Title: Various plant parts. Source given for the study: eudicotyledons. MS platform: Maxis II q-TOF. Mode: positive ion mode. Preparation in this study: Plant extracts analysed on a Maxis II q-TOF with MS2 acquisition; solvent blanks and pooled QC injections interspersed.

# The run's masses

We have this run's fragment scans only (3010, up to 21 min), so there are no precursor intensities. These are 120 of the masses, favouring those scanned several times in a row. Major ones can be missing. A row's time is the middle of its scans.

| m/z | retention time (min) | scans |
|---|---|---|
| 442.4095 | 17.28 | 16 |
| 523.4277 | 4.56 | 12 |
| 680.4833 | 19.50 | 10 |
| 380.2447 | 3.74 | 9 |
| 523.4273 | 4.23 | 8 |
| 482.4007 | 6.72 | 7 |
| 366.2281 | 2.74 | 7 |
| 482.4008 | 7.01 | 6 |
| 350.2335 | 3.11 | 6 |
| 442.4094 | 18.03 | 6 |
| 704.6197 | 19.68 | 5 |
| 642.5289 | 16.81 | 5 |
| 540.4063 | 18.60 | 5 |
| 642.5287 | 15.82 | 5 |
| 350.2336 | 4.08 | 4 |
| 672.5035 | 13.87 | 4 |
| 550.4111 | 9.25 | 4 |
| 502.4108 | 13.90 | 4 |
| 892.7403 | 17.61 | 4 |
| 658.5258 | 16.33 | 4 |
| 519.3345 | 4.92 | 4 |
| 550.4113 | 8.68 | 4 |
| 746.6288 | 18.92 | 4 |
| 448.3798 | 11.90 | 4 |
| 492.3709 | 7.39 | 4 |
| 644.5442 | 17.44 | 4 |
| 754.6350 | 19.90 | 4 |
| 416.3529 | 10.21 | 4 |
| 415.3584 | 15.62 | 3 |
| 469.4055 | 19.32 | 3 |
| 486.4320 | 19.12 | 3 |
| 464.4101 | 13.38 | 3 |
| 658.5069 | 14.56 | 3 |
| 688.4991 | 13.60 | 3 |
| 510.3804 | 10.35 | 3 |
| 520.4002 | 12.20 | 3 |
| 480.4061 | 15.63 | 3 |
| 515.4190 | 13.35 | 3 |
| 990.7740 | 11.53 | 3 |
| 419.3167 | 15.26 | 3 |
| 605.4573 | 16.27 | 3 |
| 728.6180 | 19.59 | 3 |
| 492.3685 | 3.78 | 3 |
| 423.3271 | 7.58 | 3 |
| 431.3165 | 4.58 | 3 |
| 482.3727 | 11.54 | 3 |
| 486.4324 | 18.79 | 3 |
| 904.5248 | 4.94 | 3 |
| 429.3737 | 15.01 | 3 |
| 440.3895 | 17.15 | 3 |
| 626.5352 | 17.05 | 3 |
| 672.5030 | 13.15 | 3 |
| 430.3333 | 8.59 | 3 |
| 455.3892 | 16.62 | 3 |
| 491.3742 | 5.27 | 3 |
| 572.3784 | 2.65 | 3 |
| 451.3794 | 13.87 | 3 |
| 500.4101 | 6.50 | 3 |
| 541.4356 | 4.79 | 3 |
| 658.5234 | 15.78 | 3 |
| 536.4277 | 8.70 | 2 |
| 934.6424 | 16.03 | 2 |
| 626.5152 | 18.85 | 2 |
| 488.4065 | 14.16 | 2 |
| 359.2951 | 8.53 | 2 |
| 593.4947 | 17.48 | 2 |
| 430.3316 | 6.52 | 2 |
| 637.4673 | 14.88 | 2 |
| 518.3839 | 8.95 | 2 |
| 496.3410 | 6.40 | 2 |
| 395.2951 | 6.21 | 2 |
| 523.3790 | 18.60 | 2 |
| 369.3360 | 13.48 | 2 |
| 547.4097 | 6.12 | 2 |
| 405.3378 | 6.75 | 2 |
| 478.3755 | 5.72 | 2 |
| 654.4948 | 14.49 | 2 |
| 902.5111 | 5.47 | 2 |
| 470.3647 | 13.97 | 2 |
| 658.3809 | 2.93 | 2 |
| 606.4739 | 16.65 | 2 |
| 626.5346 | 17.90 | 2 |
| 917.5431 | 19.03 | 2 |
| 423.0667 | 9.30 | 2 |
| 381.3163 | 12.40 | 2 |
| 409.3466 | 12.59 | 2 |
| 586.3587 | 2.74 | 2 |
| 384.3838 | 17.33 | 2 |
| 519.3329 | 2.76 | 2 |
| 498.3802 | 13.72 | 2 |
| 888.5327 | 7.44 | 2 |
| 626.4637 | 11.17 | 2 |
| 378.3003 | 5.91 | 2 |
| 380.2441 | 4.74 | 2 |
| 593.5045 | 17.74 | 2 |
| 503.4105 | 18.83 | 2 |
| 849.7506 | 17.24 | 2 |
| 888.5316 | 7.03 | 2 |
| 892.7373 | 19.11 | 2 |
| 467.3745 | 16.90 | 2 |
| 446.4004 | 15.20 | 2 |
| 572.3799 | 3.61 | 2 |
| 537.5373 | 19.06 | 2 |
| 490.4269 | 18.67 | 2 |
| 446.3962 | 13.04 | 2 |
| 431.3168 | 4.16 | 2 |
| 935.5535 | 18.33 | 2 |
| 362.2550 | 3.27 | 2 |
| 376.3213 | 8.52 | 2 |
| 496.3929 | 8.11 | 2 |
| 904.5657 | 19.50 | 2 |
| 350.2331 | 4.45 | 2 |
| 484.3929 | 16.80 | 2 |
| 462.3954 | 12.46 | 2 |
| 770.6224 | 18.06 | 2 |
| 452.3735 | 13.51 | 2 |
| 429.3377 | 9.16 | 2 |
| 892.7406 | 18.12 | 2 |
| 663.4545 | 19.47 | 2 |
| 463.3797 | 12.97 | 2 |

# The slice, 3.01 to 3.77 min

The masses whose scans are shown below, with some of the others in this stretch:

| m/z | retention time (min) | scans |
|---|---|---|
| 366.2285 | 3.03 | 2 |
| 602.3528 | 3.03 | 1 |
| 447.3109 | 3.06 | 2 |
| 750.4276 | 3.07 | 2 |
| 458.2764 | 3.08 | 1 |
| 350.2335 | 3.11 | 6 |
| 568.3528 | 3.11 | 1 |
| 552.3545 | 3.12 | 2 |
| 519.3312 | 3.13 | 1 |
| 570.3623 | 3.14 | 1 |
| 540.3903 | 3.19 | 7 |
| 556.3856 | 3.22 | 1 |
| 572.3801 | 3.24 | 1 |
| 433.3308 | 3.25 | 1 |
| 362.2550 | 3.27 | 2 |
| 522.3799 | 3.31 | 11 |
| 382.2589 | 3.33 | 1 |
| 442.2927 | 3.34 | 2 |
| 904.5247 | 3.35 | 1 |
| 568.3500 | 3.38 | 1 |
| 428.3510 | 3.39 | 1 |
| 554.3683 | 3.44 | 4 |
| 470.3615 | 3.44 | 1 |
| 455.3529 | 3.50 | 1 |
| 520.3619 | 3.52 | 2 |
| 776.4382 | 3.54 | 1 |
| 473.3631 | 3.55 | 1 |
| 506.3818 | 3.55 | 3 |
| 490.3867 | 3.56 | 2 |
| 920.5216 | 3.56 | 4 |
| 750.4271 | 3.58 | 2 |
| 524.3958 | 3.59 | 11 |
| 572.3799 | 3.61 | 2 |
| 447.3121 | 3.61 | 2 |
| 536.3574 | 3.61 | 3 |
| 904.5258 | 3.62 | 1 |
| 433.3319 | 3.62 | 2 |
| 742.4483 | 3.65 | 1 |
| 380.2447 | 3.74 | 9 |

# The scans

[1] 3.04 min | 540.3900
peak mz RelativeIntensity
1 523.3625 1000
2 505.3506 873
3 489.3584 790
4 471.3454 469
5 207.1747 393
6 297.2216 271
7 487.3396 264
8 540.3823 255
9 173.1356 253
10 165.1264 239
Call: Ion C30H54NO7+, likely [M+NH4]+ of C30H50O7; structure open.
Peak assignments:
- m/z 165.1264 C11H17O+
- m/z 207.1747 C14H23O+
- m/z 487.3396 C30H47O5+ (loss of 2 H2O + NH3)
- m/z 505.3506 C30H49O6+ (loss of H2O + NH3)
- m/z 523.3625 C30H51O7+ (loss of NH3)

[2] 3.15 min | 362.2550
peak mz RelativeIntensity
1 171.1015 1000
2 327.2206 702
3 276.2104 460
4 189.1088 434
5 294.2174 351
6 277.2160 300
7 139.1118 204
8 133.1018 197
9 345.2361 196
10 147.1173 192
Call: Best ion formula, uncertain: C18H36NO6+. A better scan would help confirm this.

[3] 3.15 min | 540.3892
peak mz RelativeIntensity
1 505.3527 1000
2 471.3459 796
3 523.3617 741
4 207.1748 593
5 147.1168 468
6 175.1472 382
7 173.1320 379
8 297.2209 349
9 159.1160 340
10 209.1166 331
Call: The ion is C30H54NO7+.
Peak assignments:
- m/z 159.1160 C12H15+
- m/z 173.1320 C13H17+
- m/z 207.1748 C14H23O+
- m/z 209.1166 C12H17O3+
- m/z 505.3527 C30H49O6+ (loss of H2O + NH3)
- m/z 523.3617 C30H51O7+ (loss of NH3)

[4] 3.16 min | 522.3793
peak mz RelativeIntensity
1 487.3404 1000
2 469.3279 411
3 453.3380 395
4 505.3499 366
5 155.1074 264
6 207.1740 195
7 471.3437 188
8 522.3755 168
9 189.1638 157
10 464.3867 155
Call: Ion C30H52NO6+, likely [M+NH4]+ of C30H48O6; structure open.
Peak assignments:
- m/z 155.1074 C9H15O2+
- m/z 189.1638 C14H21+
- m/z 207.1740 C14H23O+
- m/z 464.3867 C29H52O4+•
- m/z 487.3404 C30H47O5+ (loss of H2O + NH3)
- m/z 505.3499 C30H49O6+ (loss of NH3)
- m/z 522.3755 C30H52NO6+ (precursor)

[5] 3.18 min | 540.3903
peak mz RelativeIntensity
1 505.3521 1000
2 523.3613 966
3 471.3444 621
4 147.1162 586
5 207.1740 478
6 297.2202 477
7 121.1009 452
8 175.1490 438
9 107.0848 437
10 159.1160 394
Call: Ion C30H54NO7+, likely [M+NH4]+ of C30H50O7; structure open.
Peak assignments:
- m/z 107.0848 C8H11+
- m/z 159.1160 C12H15+
- m/z 207.1740 C14H23O+
- m/z 505.3521 C30H49O6+ (loss of H2O + NH3)
- m/z 523.3613 C30H51O7+ (loss of NH3)

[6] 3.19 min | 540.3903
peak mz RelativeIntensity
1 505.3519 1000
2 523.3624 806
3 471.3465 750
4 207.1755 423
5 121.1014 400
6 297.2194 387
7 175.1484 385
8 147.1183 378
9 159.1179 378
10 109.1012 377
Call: Ion C30H54NO7+, likely [M+NH4]+ of C30H50O7; structure open.
Peak assignments:
- m/z 109.1012 C8H13+
- m/z 505.3519 C30H49O6+ (loss of H2O + NH3)
- m/z 523.3624 C30H51O7+ (loss of NH3)

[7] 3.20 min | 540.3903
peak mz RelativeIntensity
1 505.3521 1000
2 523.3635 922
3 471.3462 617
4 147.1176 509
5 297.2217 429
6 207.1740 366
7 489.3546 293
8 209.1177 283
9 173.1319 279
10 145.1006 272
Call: Ion C30H54NO7+, likely [M+NH4]+ of C30H50O7; structure open.
Peak assignments:
- m/z 145.1006 C11H13+
- m/z 173.1319 C13H17+
- m/z 207.1740 C14H23O+
- m/z 209.1177 C12H17O3+
- m/z 505.3521 C30H49O6+ (loss of H2O + NH3)
- m/z 523.3635 C30H51O7+ (loss of NH3)

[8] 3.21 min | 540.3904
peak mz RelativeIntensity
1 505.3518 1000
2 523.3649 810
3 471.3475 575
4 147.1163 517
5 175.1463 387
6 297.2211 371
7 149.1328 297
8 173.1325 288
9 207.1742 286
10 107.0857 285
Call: The ion is C30H54NO7+.
Peak assignments:
- m/z 107.0857 C8H11+
- m/z 173.1325 C13H17+
- m/z 207.1742 C14H23O+
- m/z 505.3518 C30H49O6+ (loss of H2O + NH3)
- m/z 523.3649 C30H51O7+ (loss of NH3)

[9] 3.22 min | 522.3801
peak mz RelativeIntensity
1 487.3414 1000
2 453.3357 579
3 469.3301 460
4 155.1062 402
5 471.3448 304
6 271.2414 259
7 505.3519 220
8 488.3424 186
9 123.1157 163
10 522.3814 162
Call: The ion is C30H52NO6+.
Peak assignments:
- m/z 155.1062 C9H15O2+
- m/z 271.2414 C20H31+
- m/z 469.3301 C30H45O4+ (loss of 2 H2O + NH3)
- m/z 487.3414 C30H47O5+ (loss of H2O + NH3)
- m/z 505.3519 C30H49O6+ (loss of NH3)
- m/z 522.3814 C30H52NO6+ (precursor)

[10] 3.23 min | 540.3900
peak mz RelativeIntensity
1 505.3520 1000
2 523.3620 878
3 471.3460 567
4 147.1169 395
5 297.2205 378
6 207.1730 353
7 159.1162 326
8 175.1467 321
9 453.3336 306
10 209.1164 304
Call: The ion is C30H54NO7+.
Peak assignments:
- m/z 159.1162 C12H15+
- m/z 209.1164 C12H17O3+
- m/z 505.3520 C30H49O6+ (loss of H2O + NH3)
- m/z 523.3620 C30H51O7+ (loss of NH3)

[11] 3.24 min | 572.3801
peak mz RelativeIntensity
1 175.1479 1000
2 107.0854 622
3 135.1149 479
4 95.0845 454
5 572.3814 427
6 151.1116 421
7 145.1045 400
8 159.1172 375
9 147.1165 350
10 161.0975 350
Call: Ion C30H54NO9+, likely [M+NH4]+ of C30H50O9; structure open. A better scan would help confirm this.
Peak assignments:
- m/z 107.0854 C8H11+
- m/z 151.1116 C10H15O+
- m/z 159.1172 C12H15+
- m/z 572.3814 C30H54NO9+ (precursor)

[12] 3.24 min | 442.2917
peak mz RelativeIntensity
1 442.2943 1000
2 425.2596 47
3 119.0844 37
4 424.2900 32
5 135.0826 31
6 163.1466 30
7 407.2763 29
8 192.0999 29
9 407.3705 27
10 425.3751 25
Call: No confident match or formula.

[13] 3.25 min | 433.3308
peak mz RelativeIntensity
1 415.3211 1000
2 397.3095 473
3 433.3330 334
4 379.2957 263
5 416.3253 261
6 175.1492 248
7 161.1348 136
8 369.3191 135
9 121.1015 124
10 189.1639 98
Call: The ion is C27H45O4+. This ion alone may not settle the call.
Peak assignments:
- m/z 189.1639 C14H21+
- m/z 397.3095 C27H41O2+ (loss of 2 H2O)
- m/z 415.3211 C27H43O3+ (loss of H2O)
- m/z 433.3330 C27H45O4+ (precursor)

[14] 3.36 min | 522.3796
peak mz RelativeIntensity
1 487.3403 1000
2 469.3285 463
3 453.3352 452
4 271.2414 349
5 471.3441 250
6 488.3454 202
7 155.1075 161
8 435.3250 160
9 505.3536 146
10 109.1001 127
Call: Ion C30H52NO6+, likely [M+NH4]+ of C30H48O6; structure open.

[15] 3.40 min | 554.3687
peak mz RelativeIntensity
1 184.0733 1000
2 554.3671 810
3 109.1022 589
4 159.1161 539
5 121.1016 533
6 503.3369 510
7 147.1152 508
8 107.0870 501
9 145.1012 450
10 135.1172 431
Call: Low-mass fragments fit 159.1161 C12H15+, 145.1012 C11H13+.

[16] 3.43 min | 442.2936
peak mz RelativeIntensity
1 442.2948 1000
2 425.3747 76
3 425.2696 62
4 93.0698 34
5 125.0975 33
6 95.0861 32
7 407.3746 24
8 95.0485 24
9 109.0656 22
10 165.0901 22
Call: Low-mass fragments fit 109.0656 C7H9O+, 95.0861 C7H11+, 93.0698 C7H9+.

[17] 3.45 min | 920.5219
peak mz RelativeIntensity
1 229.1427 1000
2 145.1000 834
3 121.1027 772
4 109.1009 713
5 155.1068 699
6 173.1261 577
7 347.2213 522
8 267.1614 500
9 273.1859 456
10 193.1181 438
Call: Best ion formula, uncertain: C45H78NO18+.

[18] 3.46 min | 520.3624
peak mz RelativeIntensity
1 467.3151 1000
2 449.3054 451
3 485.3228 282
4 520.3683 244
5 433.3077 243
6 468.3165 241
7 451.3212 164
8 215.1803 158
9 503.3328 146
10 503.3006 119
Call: Best ion formula, uncertain: C30H50NO6+.
Peak assignments:
- m/z 215.1803 C16H23+
- m/z 449.3054 C30H41O3+
- m/z 467.3151 C30H43O4+ (loss of 2 H2O + NH3)
- m/z 520.3683 C30H50NO6+ (precursor)

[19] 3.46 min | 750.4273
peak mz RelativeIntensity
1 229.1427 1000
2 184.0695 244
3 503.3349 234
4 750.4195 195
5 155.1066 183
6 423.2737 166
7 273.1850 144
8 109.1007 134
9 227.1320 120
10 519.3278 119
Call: Low-mass fragments fit 155.1066 C9H15O2+, 109.1007 C8H13+.

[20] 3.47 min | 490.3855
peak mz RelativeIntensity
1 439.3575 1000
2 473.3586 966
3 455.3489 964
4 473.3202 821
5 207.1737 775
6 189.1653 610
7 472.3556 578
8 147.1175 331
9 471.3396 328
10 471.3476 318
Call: Precursor loses NH3 to 473.3586, H2O + NH3 to 455.3489.

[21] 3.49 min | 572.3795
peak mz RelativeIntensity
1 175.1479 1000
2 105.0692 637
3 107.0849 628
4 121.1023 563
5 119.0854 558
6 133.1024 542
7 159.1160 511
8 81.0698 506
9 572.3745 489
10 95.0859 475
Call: The ion is C30H54NO9+.
Peak assignments:
- m/z 81.0698 C6H9+
- m/z 95.0859 C7H11+
- m/z 105.0692 C8H9+
- m/z 107.0849 C8H11+
- m/z 119.0854 C9H11+
- m/z 159.1160 C12H15+
- m/z 572.3745 C30H54NO9+ (precursor)

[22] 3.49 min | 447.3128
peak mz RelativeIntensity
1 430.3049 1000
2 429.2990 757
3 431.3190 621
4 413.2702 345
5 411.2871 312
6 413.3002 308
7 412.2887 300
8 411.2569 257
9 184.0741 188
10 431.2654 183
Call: Best ion formula, uncertain: C27H43O5+.

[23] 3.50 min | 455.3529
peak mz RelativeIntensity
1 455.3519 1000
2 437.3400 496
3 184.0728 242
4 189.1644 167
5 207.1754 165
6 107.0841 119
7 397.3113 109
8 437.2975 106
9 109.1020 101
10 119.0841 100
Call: Precursor loses H2O to 437.3400. Low-mass fragments fit 109.1020 C8H13+.

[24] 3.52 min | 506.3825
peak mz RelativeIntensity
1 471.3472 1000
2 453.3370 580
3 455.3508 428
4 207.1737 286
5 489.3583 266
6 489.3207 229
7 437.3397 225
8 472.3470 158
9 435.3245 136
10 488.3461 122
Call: Best ion formula, uncertain: C30H52NO5+.
Peak assignments:
- m/z 207.1737 C14H23O+
- m/z 435.3245 C30H43O2+
- m/z 453.3370 C30H45O3+ (loss of 2 H2O + NH3)
- m/z 471.3472 C30H47O4+ (loss of H2O + NH3)
- m/z 489.3583 C30H49O5+ (loss of NH3)

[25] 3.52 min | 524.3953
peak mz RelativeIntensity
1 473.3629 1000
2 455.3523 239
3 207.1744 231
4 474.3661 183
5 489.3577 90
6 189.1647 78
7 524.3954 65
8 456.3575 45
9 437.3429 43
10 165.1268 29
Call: Ion C30H54NO6+, likely [M+NH4]+ of C30H50O6; structure open.

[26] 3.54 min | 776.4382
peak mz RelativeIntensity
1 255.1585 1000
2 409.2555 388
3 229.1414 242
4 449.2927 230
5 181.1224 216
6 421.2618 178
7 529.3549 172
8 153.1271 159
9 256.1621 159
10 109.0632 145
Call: Unassigned.

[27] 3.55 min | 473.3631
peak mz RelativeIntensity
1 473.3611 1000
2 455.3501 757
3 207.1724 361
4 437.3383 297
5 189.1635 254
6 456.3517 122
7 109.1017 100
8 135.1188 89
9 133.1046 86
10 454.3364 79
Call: The ion is C30H49O4+.
Peak assignments:
- m/z 109.1017 C8H13+
- m/z 189.1635 C14H21+
- m/z 455.3501 C30H47O3+ (loss of H2O)
- m/z 473.3611 C30H49O4+ (precursor)

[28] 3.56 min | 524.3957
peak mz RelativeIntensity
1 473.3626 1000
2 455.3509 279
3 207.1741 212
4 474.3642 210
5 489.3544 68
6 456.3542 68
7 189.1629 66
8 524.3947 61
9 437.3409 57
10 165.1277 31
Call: Ion C30H54NO6+, likely [M+NH4]+ of C30H50O6; structure open.

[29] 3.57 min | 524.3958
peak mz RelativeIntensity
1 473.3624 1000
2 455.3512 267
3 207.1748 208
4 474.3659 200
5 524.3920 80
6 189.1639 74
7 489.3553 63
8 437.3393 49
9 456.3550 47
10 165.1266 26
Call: Ion C30H54NO6+, likely [M+NH4]+ of C30H50O6; structure open.

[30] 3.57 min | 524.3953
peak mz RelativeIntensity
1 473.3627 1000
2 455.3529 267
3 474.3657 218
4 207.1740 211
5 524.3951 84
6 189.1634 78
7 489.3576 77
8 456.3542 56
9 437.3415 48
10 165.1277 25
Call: Ion C30H54NO6+, likely [M+NH4]+ of C30H50O6; structure open.

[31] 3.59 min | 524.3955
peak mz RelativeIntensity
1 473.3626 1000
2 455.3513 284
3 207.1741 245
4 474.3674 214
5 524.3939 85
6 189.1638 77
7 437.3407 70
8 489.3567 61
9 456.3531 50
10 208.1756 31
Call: Ion C30H54NO6+, likely [M+NH4]+ of C30H50O6; structure open.

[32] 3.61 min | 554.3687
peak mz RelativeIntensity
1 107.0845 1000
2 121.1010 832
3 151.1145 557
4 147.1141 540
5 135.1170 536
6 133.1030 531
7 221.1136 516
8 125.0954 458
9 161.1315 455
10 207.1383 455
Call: No annotation.

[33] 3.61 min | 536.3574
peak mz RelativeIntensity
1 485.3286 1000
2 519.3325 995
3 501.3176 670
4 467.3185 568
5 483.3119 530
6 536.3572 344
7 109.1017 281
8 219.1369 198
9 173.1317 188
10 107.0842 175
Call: The ion is C30H50NO7+. A better scan would help confirm this.

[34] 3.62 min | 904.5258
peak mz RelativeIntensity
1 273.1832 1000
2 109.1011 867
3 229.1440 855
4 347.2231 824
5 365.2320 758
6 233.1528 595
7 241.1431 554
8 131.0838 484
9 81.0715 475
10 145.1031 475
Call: Low-mass fragments fit 109.1011 C8H13+.

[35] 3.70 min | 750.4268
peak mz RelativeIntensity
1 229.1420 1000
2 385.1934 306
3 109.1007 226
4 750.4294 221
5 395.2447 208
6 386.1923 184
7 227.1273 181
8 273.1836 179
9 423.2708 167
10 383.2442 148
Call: C42H53FN9O3+ fits the precursor's mass; [M+H]+ of C42H52FN9O3. Structure not assigned.
Peak assignments:
- m/z 109.1007 C8H13+
- m/z 423.2708 C28H36FO2+
- m/z 750.4294 C42H53FN9O3+ (precursor)

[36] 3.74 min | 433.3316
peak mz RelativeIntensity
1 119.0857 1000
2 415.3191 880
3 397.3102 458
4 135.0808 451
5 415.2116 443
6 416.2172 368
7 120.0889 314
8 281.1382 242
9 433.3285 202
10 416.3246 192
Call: The ion is C27H45O4+.
Possible structures for C27H44O4 [M+H]+ (probability):
- CC(CCC(=O)O)C1CCC2(C)C3CCC4C(C)(C)C(O)CCC4(C)C3C(=O)CC12C, p=13%
- none of these, p=87%
Peak assignments:
- m/z 119.0857 C9H11+
- m/z 135.0808 C9H11O+
- m/z 397.3102 C27H41O2+ (loss of 2 H2O)
- m/z 415.3191 C27H43O3+ (loss of H2O)
- m/z 433.3285 C27H45O4+ (precursor)

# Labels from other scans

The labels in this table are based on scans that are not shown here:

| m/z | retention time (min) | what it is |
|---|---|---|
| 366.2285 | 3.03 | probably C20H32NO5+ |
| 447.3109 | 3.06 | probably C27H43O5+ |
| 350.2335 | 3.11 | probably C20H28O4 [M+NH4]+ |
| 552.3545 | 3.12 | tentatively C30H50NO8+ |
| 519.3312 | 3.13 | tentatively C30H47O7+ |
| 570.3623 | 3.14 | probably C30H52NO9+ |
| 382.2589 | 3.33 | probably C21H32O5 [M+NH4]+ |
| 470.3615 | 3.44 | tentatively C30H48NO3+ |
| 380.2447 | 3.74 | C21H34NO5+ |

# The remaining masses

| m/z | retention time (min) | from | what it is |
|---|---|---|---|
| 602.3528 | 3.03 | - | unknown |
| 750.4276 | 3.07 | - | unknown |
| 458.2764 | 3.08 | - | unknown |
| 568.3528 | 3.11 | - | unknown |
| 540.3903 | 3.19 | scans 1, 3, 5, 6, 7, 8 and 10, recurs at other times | probably C30H50O7 [M+NH4]+ (perhaps background, or a peak's tail) |
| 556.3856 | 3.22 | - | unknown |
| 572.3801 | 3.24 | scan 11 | probably C30H50O9 [M+NH4]+ |
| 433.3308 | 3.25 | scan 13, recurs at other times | probably C27H45O4+ (perhaps background, or a peak's tail) |
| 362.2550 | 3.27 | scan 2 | tentatively C18H36NO6+ |
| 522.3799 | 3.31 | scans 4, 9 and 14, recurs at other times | probably C30H48O6 [M+NH4]+ (perhaps background, or a peak's tail) |
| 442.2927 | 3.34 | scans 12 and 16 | unknown |
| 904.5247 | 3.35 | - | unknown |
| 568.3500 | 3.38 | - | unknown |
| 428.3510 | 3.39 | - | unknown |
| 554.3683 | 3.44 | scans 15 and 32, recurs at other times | unknown (perhaps background, or a peak's tail) |
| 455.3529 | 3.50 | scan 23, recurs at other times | unknown (perhaps background, or a peak's tail) |
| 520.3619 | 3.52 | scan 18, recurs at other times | tentatively C30H50NO6+ (perhaps background, or a peak's tail) |
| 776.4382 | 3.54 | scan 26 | unknown |
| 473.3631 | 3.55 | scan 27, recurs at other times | C30H49O4+ (perhaps background, or a peak's tail) |
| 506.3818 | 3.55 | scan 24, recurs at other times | tentatively C30H52NO5+ (perhaps background, or a peak's tail) |
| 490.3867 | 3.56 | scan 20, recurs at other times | unknown (perhaps background, or a peak's tail) |
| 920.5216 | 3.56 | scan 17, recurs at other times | tentatively C45H78NO18+ (perhaps background, or a peak's tail) |
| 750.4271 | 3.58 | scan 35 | probably C42H52FN9O3 [M+H]+ |
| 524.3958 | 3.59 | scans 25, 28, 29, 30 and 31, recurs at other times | probably C30H50O6 [M+NH4]+ (perhaps background, or a peak's tail) |
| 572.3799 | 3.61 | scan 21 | C30H54NO9+ |
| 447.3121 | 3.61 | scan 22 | tentatively C27H43O5+ |
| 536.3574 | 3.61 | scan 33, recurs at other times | probably C30H50NO7+ (perhaps background, or a peak's tail) |
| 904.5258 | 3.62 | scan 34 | unknown |
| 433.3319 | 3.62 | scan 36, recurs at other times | C27H45O4+ (perhaps background, or a peak's tail) |
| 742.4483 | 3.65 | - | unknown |